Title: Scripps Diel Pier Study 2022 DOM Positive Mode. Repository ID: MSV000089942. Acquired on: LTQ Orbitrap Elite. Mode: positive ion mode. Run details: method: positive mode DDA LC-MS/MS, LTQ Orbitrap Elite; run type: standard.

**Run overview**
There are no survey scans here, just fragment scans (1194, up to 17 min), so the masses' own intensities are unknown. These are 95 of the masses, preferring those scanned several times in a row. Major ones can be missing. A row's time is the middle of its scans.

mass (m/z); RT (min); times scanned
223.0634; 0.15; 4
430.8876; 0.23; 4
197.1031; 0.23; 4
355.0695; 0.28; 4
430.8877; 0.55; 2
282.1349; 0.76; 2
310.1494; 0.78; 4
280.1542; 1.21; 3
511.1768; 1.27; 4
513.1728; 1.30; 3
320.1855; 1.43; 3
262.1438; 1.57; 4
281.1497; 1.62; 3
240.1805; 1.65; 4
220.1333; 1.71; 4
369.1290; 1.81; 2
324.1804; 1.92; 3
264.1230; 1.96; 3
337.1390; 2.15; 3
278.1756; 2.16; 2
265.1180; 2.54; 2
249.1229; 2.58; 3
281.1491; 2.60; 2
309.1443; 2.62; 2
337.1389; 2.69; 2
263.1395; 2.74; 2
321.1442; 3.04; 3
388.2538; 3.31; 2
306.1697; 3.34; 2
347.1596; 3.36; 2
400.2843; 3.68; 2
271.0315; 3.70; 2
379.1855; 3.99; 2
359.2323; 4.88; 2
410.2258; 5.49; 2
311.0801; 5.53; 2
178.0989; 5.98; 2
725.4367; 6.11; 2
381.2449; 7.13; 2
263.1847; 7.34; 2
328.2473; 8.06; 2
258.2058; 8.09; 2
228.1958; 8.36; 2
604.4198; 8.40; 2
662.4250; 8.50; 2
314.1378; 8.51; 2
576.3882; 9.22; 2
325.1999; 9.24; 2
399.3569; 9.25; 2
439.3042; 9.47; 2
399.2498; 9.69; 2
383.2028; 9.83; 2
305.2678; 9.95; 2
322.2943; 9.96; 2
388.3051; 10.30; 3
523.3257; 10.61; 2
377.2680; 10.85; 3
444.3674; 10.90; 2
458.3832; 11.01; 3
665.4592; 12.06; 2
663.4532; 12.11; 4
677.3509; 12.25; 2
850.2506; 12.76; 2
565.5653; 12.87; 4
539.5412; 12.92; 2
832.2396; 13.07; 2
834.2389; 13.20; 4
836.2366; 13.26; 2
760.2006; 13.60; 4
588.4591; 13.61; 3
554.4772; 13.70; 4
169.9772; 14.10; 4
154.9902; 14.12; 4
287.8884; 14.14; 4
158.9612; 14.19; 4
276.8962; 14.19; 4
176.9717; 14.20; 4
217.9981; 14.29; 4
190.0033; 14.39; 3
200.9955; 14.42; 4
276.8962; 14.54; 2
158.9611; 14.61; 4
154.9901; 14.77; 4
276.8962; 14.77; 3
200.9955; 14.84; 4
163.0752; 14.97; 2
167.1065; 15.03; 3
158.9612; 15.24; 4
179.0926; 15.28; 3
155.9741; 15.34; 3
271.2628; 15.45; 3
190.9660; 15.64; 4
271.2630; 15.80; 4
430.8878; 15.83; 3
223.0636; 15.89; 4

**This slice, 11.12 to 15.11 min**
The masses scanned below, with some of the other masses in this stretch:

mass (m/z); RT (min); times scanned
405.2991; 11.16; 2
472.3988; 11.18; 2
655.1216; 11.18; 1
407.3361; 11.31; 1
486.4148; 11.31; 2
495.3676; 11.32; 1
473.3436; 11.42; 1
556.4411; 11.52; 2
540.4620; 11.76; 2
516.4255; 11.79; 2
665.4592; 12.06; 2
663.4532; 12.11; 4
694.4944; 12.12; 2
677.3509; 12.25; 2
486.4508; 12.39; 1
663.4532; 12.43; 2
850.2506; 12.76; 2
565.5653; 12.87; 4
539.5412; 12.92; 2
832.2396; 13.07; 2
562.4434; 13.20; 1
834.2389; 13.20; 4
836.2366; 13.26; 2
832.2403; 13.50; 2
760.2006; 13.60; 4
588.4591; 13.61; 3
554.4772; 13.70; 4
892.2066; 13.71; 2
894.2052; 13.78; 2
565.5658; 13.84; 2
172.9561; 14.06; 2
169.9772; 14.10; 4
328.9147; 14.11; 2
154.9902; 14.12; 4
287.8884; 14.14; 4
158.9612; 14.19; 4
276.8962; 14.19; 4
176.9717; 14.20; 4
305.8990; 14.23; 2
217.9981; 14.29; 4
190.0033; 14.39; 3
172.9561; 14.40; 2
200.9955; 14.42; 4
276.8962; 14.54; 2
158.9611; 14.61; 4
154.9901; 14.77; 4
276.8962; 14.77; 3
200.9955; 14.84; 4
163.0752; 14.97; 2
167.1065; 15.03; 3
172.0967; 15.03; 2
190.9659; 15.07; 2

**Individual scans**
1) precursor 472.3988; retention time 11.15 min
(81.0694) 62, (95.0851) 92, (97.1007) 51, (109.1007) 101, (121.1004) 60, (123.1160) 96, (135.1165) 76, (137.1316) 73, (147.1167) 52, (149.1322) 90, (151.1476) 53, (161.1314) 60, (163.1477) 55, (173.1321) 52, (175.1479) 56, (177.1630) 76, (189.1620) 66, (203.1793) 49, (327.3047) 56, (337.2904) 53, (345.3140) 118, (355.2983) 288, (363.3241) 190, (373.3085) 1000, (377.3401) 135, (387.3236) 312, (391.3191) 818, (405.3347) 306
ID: The ion is C27H54NO5+.
Peaks: m/z 81.0694 C6H9+; m/z 95.0851 C7H11+; m/z 97.1007 C7H13+; m/z 109.1007 C8H13+; m/z 121.1004 C9H13+; m/z 123.1160 C9H15+; m/z 135.1165 C10H15+; m/z 137.1316 C10H17+; m/z 147.1167 C11H15+; m/z 149.1322 C11H17+; m/z 151.1476 C11H19+; m/z 161.1314 C12H17+; m/z 163.1477 C12H19+; m/z 173.1321 C13H17+; m/z 175.1479 C13H19+; m/z 177.1630 C13H21+; m/z 189.1620 C14H21+; m/z 203.1793 C15H23+; m/z 345.3140 C24H41O+; m/z 355.2983 C25H39O+; m/z 363.3241 C24H43O2+; m/z 373.3085 C25H41O2+; m/z 377.3401 C25H45O2+; m/z 387.3236 C26H43O2+; m/z 391.3191 C25H43O3+; m/z 405.3347 C26H45O3+

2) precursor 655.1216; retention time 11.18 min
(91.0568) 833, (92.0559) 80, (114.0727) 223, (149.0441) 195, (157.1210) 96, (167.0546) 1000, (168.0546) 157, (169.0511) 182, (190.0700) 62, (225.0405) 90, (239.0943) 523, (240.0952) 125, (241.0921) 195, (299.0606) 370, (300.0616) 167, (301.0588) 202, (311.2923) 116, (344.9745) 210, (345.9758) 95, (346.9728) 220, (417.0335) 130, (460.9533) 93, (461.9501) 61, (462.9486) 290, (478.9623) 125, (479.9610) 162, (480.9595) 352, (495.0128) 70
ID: Low-mass fragments fit 168.0546 C10H6N3+, 149.0441 C5H9O5+.

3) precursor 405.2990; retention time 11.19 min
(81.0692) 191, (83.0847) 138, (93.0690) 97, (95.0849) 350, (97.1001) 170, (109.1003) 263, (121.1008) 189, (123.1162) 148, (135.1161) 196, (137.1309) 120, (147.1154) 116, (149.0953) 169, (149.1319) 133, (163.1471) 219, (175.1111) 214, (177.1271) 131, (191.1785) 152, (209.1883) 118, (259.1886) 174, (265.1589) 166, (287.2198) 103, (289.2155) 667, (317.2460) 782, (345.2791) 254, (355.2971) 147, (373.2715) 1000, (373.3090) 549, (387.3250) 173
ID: The ion is C25H41O4+.
Peaks: m/z 81.0692 C6H9+; m/z 83.0847 C6H11+; m/z 93.0690 C7H9+; m/z 95.0849 C7H11+; m/z 97.1001 C7H13+; m/z 109.1003 C8H13+; m/z 121.1008 C9H13+; m/z 123.1162 C9H15+; m/z 135.1161 C10H15+; m/z 137.1309 C10H17+; m/z 147.1154 C11H15+; m/z 149.0953 C10H13O+; m/z 149.1319 C11H17+; m/z 163.1471 C12H19+; m/z 175.1111 C12H15O+; m/z 177.1271 C12H17O+; m/z 191.1785 C14H23+; m/z 209.1883 C14H25O+; m/z 259.1886 C14H27O4+; m/z 287.2198 C16H31O4+; m/z 289.2155 C19H29O2+; m/z 317.2460 C21H33O2+; m/z 373.2715 C24H37O3+

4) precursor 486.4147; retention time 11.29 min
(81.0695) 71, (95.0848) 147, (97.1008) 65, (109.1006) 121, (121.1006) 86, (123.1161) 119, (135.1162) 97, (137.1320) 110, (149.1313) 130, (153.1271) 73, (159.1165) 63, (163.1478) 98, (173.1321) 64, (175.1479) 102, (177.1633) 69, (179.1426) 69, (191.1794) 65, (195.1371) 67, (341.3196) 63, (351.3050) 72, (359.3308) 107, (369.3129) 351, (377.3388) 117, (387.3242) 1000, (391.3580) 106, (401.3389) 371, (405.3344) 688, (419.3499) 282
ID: Ion C28H56NO5+, likely [M+NH4]+ of C28H52O5; structure open.
Peaks: m/z 81.0695 C6H9+; m/z 95.0848 C7H11+; m/z 97.1008 C7H13+; m/z 109.1006 C8H13+; m/z 121.1006 C9H13+; m/z 123.1161 C9H15+; m/z 135.1162 C10H15+; m/z 137.1320 C10H17+; m/z 149.1313 C11H17+; m/z 153.1271 C10H17O+; m/z 159.1165 C12H15+; m/z 163.1478 C12H19+; m/z 173.1321 C13H17+; m/z 175.1479 C13H19+; m/z 177.1633 C13H21+; m/z 179.1426 C12H19O+; m/z 191.1794 C14H23+; m/z 195.1371 C12H19O2+; m/z 341.3196 C25H41+; m/z 369.3129 C26H41O+; m/z 377.3388 C25H45O2+; m/z 387.3242 C26H43O2+; m/z 401.3389 C27H45O2+; m/z 405.3344 C26H45O3+; m/z 419.3499 C27H47O3+

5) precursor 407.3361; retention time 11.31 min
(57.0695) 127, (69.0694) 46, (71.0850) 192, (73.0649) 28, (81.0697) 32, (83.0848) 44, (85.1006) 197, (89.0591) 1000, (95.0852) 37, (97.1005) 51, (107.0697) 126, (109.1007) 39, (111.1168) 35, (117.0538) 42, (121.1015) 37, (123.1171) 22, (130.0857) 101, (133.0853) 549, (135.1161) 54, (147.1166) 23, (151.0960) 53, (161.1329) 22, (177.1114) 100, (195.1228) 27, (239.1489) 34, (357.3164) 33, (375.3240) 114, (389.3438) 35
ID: Likely Laureth-5, CCCCCCCCCCCCOCCOCCOCCOCCOCCO or a close isomer (C22H46O6, [M+H]+). Likely class: Organooxygen compounds.
Peaks: m/z 57.0695 C4H9+; m/z 69.0694 C5H9+; m/z 71.0850 C5H11+; m/z 83.0848 C6H11+; m/z 85.1006 C6H13+; m/z 97.1005 C7H13+; m/z 107.0697 C4H11O3+; m/z 117.0538 C5H9O3+; m/z 135.1161 C10H15+; m/z 151.0960 C6H15O4+
Chance of each structure for C22H46O6 [M+H]+: Laureth-5, CCCCCCCCCCCCOCCOCCOCCOCCOCCO 0.35; CCCCCCCCC(C)CCOCCOCCOCCOCCOCCO 0.04; CCCCCCC(C)CCCCOCCOCCOCCOCCOCCO 0.03; something else 0.58

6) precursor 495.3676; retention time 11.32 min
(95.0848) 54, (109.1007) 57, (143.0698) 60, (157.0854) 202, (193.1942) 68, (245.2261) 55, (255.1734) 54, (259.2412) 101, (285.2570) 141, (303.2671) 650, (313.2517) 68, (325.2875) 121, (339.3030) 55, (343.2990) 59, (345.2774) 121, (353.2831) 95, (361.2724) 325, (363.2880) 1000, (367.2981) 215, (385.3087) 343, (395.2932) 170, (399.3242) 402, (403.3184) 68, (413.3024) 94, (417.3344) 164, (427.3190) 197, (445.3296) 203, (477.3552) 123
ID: Ion C29H51O6+, likely [M+H]+ of C29H50O6; structure open.
Peaks: m/z 95.0848 C7H11+; m/z 109.1007 C8H13+; m/z 143.0698 C7H11O3+; m/z 157.0854 C8H13O3+; m/z 193.1942 C14H25+; m/z 245.2261 C18H29+; m/z 255.1734 C18H23O+; m/z 259.2412 C19H31+; m/z 285.2570 C21H33+; m/z 303.2671 C21H35O+; m/z 343.2990 C24H39O+; m/z 345.2774 C23H37O2+; m/z 361.2724 C23H37O3+; m/z 363.2880 C23H39O3+; m/z 367.2981 C26H39O+; m/z 385.3087 C26H41O2+; m/z 395.2932 C27H39O2+; m/z 399.3242 C27H43O2+; m/z 403.3184 C26H43O3+; m/z 413.3024 C27H41O3+; m/z 417.3344 C27H45O3+; m/z 427.3190 C28H43O3+; m/z 445.3296 C28H45O4+; m/z 477.3552 C29H49O5+

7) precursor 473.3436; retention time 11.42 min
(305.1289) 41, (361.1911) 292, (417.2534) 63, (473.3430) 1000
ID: Best ion formula, uncertain: C24H50NaO7+. Another ion of the same compound would help confirm this.

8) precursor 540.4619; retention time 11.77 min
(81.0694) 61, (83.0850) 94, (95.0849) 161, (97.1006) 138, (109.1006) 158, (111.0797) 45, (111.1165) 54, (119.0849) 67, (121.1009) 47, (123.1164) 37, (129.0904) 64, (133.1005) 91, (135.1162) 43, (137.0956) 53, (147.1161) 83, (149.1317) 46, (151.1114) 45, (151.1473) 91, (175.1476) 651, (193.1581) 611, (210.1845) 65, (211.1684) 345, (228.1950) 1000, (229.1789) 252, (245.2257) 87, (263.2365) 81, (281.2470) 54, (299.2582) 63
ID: Best ion formula, uncertain: C32H62NO5+.
Peaks: m/z 81.0694 C6H9+; m/z 83.0850 C6H11+; m/z 95.0849 C7H11+; m/z 97.1006 C7H13+; m/z 109.1006 C8H13+; m/z 111.0797 C7H11O+; m/z 111.1165 C8H15+; m/z 119.0849 C9H11+; m/z 121.1009 C9H13+; m/z 129.0904 C7H13O2+; m/z 133.1005 C10H13+; m/z 135.1162 C10H15+; m/z 137.0956 C9H13O+; m/z 147.1161 C11H15+; m/z 149.1317 C11H17+; m/z 151.1114 C10H15O+; m/z 151.1473 C11H19+; m/z 175.1476 C13H19+; m/z 193.1581 C13H21O+; m/z 210.1845 C13H24NO+; m/z 211.1684 C13H23O2+; m/z 228.1950 C13H26NO2+; m/z 229.1789 C13H25O3+; m/z 245.2257 C18H29+; m/z 263.2365 C18H31O+; m/z 281.2470 C18H33O2+

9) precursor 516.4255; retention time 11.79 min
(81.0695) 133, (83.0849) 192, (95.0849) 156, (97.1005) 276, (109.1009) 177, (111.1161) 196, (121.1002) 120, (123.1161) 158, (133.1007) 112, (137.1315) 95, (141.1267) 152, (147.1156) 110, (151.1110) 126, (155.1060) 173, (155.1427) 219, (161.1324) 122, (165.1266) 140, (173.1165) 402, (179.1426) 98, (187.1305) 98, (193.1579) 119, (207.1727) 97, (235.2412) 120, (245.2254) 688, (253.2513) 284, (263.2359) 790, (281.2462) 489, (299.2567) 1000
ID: Ion C29H58NO6+, likely [M+NH4]+ of C29H54O6; structure open.
Peaks: m/z 81.0695 C6H9+; m/z 83.0849 C6H11+; m/z 95.0849 C7H11+; m/z 97.1005 C7H13+; m/z 109.1009 C8H13+; m/z 111.1161 C8H15+; m/z 121.1002 C9H13+; m/z 123.1161 C9H15+; m/z 133.1007 C10H13+; m/z 137.1315 C10H17+; m/z 141.1267 C9H17O+; m/z 147.1156 C11H15+; m/z 151.1110 C10H15O+; m/z 155.1060 C9H15O2+; m/z 155.1427 C10H19O+; m/z 161.1324 C12H17+; m/z 165.1266 C11H17O+; m/z 173.1165 C9H17O3+; m/z 179.1426 C12H19O+; m/z 193.1579 C13H21O+; m/z 207.1727 C14H23O+; m/z 235.2412 C17H31+; m/z 245.2254 C18H29+; m/z 253.2513 C17H33O+; m/z 263.2359 C18H31O+; m/z 281.2462 C18H33O2+; m/z 299.2567 C18H35O3+

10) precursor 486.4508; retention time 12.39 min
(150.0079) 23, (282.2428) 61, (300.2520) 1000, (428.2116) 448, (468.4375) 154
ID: A weak lead: Cer 29:0;O3, C29H59NO4, [M+H]+.
Peaks: m/z 300.2520 C17H34NO3+; m/z 468.4375 C29H58NO3+

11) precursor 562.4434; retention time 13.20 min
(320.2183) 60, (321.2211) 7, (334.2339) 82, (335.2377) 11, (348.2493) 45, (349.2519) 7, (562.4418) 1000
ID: Ion C32H61NNaO5+, likely [M+Na]+ of C32H61NO5; structure open. Likely class: Carboxylic acids and derivatives.
Peaks: m/z 320.2183 C17H31NNaO3+; m/z 334.2339 C18H33NNaO3+; m/z 348.2493 C19H35NNaO3+; m/z 562.4418 C32H61NNaO5+ (precursor)
Chance of each structure for C32H61NO5 [M+Na]+: 2-(8-tetradecanoyloxyhexadecanoylamino)acetic acid, CCCCCCCCCCCCCC(=O)OC(CCCCCCCC)CCCCCCC(=O)NCC(=O)O 0.14; CC(C)CCCCCCCCCCC(=O)OC(CCCCCCCCCCC(C)C)CC(=O)NCC(=O)O 0.07; CCCCCCCCCCCCCC(=O)OC(CCCCCCCCCCCCC)CC(=O)NCC(=O)O (in silico) 0.06; something else 0.73

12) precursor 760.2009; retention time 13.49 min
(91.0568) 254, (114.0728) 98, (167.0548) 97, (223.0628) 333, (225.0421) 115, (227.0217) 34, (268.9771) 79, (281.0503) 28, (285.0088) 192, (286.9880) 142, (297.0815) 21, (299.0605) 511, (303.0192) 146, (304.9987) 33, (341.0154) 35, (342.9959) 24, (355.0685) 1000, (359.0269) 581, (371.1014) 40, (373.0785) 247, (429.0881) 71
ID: Likely siloxane background ion.

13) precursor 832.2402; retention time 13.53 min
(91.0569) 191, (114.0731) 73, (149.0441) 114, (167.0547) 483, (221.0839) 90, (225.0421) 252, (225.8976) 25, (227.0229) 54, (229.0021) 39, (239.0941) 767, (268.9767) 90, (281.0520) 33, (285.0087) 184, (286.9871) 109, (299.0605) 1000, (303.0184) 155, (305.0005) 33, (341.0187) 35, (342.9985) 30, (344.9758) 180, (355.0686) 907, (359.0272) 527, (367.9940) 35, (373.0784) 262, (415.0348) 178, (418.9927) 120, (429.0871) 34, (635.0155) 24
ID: Likely siloxane background ion.

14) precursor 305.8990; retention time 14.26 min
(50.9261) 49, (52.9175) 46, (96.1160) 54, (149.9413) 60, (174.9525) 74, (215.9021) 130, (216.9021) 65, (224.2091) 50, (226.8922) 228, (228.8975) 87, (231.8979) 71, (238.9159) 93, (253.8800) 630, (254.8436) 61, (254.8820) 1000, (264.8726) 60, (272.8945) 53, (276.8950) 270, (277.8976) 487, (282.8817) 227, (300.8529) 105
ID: Likely inorganic or metal-containing ion.

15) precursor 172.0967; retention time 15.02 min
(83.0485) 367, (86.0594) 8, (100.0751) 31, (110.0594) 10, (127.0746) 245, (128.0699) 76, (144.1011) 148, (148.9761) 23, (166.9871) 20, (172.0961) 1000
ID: Best ion formula, uncertain: C8H14NO3+.
Peaks: m/z 83.0485 C5H7O+; m/z 100.0751 C5H10NO+; m/z 127.0746 C7H11O2+; m/z 128.0699 C6H10NO2+; m/z 144.1011 C7H14NO2+; m/z 172.0961 C8H14NO3+ (precursor)

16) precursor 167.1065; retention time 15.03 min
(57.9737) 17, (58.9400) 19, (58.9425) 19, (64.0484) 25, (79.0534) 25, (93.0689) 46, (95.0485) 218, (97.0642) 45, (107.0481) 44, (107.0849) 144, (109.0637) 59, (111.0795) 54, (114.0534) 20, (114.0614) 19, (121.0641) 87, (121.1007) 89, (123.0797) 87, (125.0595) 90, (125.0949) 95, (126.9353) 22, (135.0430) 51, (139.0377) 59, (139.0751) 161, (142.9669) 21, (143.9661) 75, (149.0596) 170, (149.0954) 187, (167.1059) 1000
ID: The ion is C10H15O2+.
Peaks: m/z 79.0534 C6H7+; m/z 93.0689 C7H9+; m/z 95.0485 C6H7O+; m/z 97.0642 C6H9O+; m/z 107.0481 C7H7O+; m/z 107.0849 C8H11+; m/z 109.0637 C7H9O+; m/z 111.0795 C7H11O+; m/z 121.0641 C8H9O+; m/z 121.1007 C9H13+; m/z 123.0797 C8H11O+; m/z 125.0595 C7H9O2+; m/z 125.0949 C8H13O+; m/z 139.0751 C8H11O2+; m/z 149.0954 C10H13O+; m/z 167.1059 C10H15O2+ (precursor)

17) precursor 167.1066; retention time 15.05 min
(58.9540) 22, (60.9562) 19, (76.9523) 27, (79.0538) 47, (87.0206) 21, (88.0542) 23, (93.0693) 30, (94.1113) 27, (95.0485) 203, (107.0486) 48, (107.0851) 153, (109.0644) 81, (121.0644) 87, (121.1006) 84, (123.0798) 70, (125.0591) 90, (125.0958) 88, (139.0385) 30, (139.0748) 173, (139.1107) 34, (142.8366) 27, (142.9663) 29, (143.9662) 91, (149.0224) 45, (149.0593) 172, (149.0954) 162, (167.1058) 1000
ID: The ion is C10H15O2+.
Peaks: m/z 79.0538 C6H7+; m/z 93.0693 C7H9+; m/z 95.0485 C6H7O+; m/z 107.0486 C7H7O+; m/z 107.0851 C8H11+; m/z 109.0644 C7H9O+; m/z 121.0644 C8H9O+; m/z 121.1006 C9H13+; m/z 123.0798 C8H11O+; m/z 125.0591 C7H9O2+; m/z 125.0958 C8H13O+; m/z 139.0748 C8H11O2+; m/z 139.1107 C9H15O+; m/z 149.0954 C10H13O+; m/z 167.1058 C10H15O2+ (precursor)

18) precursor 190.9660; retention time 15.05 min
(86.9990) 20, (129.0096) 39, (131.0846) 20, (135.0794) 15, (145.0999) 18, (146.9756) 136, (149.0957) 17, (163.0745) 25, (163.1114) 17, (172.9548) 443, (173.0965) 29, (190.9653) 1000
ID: Ion C7H5Cl2O2+, likely [M+H]+ of C7H4Cl2O2; structure open. Likely class: Benzene and substituted derivatives.
Peaks: m/z 86.9990 C4H4Cl+; m/z 146.9756 C6H5Cl2+; m/z 172.9548 C7H3Cl2O+; m/z 190.9653 C7H5Cl2O2+ (precursor)
Chance of each structure for C7H4Cl2O2 [M+H]+: 2,4-Dichlorobenzoic acid, O=C(O)c1ccc(Cl)cc1Cl 0.33; 2,6-dichlorobenzoic acid, O=C(O)c1c(Cl)cccc1Cl 0.10; 2,5-dichlorobenzoic acid, O=C(O)c1cc(Cl)ccc1Cl 0.09; 3,4-dichlorobenzoic acid, O=C(O)c1ccc(Cl)c(Cl)c1 0.05; 2,3-dichlorobenzoic acid, O=C(O)c1cccc(Cl)c1Cl 0.05; something else 0.38

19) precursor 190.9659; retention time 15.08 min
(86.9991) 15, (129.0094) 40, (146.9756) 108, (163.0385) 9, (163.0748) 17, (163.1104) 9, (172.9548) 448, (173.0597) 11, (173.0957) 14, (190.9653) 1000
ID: Ion C7H5Cl2O2+, likely [M+H]+ of C7H4Cl2O2; structure open. Likely class: Benzene and substituted derivatives.
Peaks: m/z 146.9756 C6H5Cl2+; m/z 172.9548 C7H3Cl2O+; m/z 190.9653 C7H5Cl2O2+ (precursor)
Chance of each structure for C7H4Cl2O2 [M+H]+: 2,4-Dichlorobenzoic acid, O=C(O)c1ccc(Cl)cc1Cl 0.33; 2,6-dichlorobenzoic acid, O=C(O)c1c(Cl)cccc1Cl 0.10; 2,5-dichlorobenzoic acid, O=C(O)c1cc(Cl)ccc1Cl 0.09; 3,4-dichlorobenzoic acid, O=C(O)c1ccc(Cl)c(Cl)c1 0.05; 2,3-dichlorobenzoic acid, O=C(O)c1cccc(Cl)c1Cl 0.05; something else 0.38

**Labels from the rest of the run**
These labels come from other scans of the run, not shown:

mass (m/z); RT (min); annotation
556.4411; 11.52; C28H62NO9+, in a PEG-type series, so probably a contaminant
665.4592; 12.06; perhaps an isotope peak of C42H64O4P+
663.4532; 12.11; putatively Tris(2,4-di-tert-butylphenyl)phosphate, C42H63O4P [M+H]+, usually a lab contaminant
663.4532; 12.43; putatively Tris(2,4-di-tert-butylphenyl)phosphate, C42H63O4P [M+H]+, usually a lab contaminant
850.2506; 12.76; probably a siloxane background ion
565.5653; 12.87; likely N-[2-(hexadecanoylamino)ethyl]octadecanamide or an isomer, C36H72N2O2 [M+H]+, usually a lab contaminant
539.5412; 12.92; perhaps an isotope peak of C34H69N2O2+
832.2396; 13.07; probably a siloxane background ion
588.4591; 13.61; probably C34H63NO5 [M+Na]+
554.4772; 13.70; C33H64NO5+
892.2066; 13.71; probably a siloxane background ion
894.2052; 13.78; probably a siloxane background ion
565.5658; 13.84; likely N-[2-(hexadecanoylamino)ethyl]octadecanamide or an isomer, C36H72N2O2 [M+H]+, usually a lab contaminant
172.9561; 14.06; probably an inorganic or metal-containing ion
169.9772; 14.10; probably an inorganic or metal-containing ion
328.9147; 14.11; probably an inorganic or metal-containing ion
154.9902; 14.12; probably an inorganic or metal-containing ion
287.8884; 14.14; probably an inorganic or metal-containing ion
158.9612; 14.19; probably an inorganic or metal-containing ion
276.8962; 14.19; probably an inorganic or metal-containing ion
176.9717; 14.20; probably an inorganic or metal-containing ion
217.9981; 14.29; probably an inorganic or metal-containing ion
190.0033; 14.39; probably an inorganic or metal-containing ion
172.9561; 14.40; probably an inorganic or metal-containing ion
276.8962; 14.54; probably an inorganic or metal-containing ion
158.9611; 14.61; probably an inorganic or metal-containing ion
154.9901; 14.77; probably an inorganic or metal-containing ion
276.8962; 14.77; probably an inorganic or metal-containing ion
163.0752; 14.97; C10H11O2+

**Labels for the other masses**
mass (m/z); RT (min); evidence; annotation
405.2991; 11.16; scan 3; C25H41O4+
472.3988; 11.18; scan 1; C27H54NO5+
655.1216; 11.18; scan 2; not assigned
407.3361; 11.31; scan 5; likely Laureth-5 or an isomer, C22H46O6 [M+H]+, usually a lab contaminant
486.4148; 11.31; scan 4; probably C28H52O5 [M+NH4]+
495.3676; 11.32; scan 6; probably C29H50O6 [M+H]+
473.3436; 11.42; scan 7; tentatively C24H50NaO7+
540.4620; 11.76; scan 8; tentatively C32H62NO5+
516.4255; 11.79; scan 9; probably C29H54O6 [M+NH4]+
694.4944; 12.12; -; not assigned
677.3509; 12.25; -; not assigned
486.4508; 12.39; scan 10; tentatively Cer 29:0;O3, C29H59NO4 [M+H]+
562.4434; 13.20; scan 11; probably C32H61NO5 [M+Na]+
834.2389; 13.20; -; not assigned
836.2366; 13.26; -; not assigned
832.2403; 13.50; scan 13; probably a siloxane background ion
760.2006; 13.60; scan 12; probably a siloxane background ion
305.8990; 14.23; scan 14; probably an inorganic or metal-containing ion
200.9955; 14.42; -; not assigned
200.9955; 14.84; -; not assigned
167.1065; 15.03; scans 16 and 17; C10H15O2+
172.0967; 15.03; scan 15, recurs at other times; tentatively C8H14NO3+ (perhaps background, or a peak's tail)
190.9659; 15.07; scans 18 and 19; probably C7H4Cl2O2 [M+H]+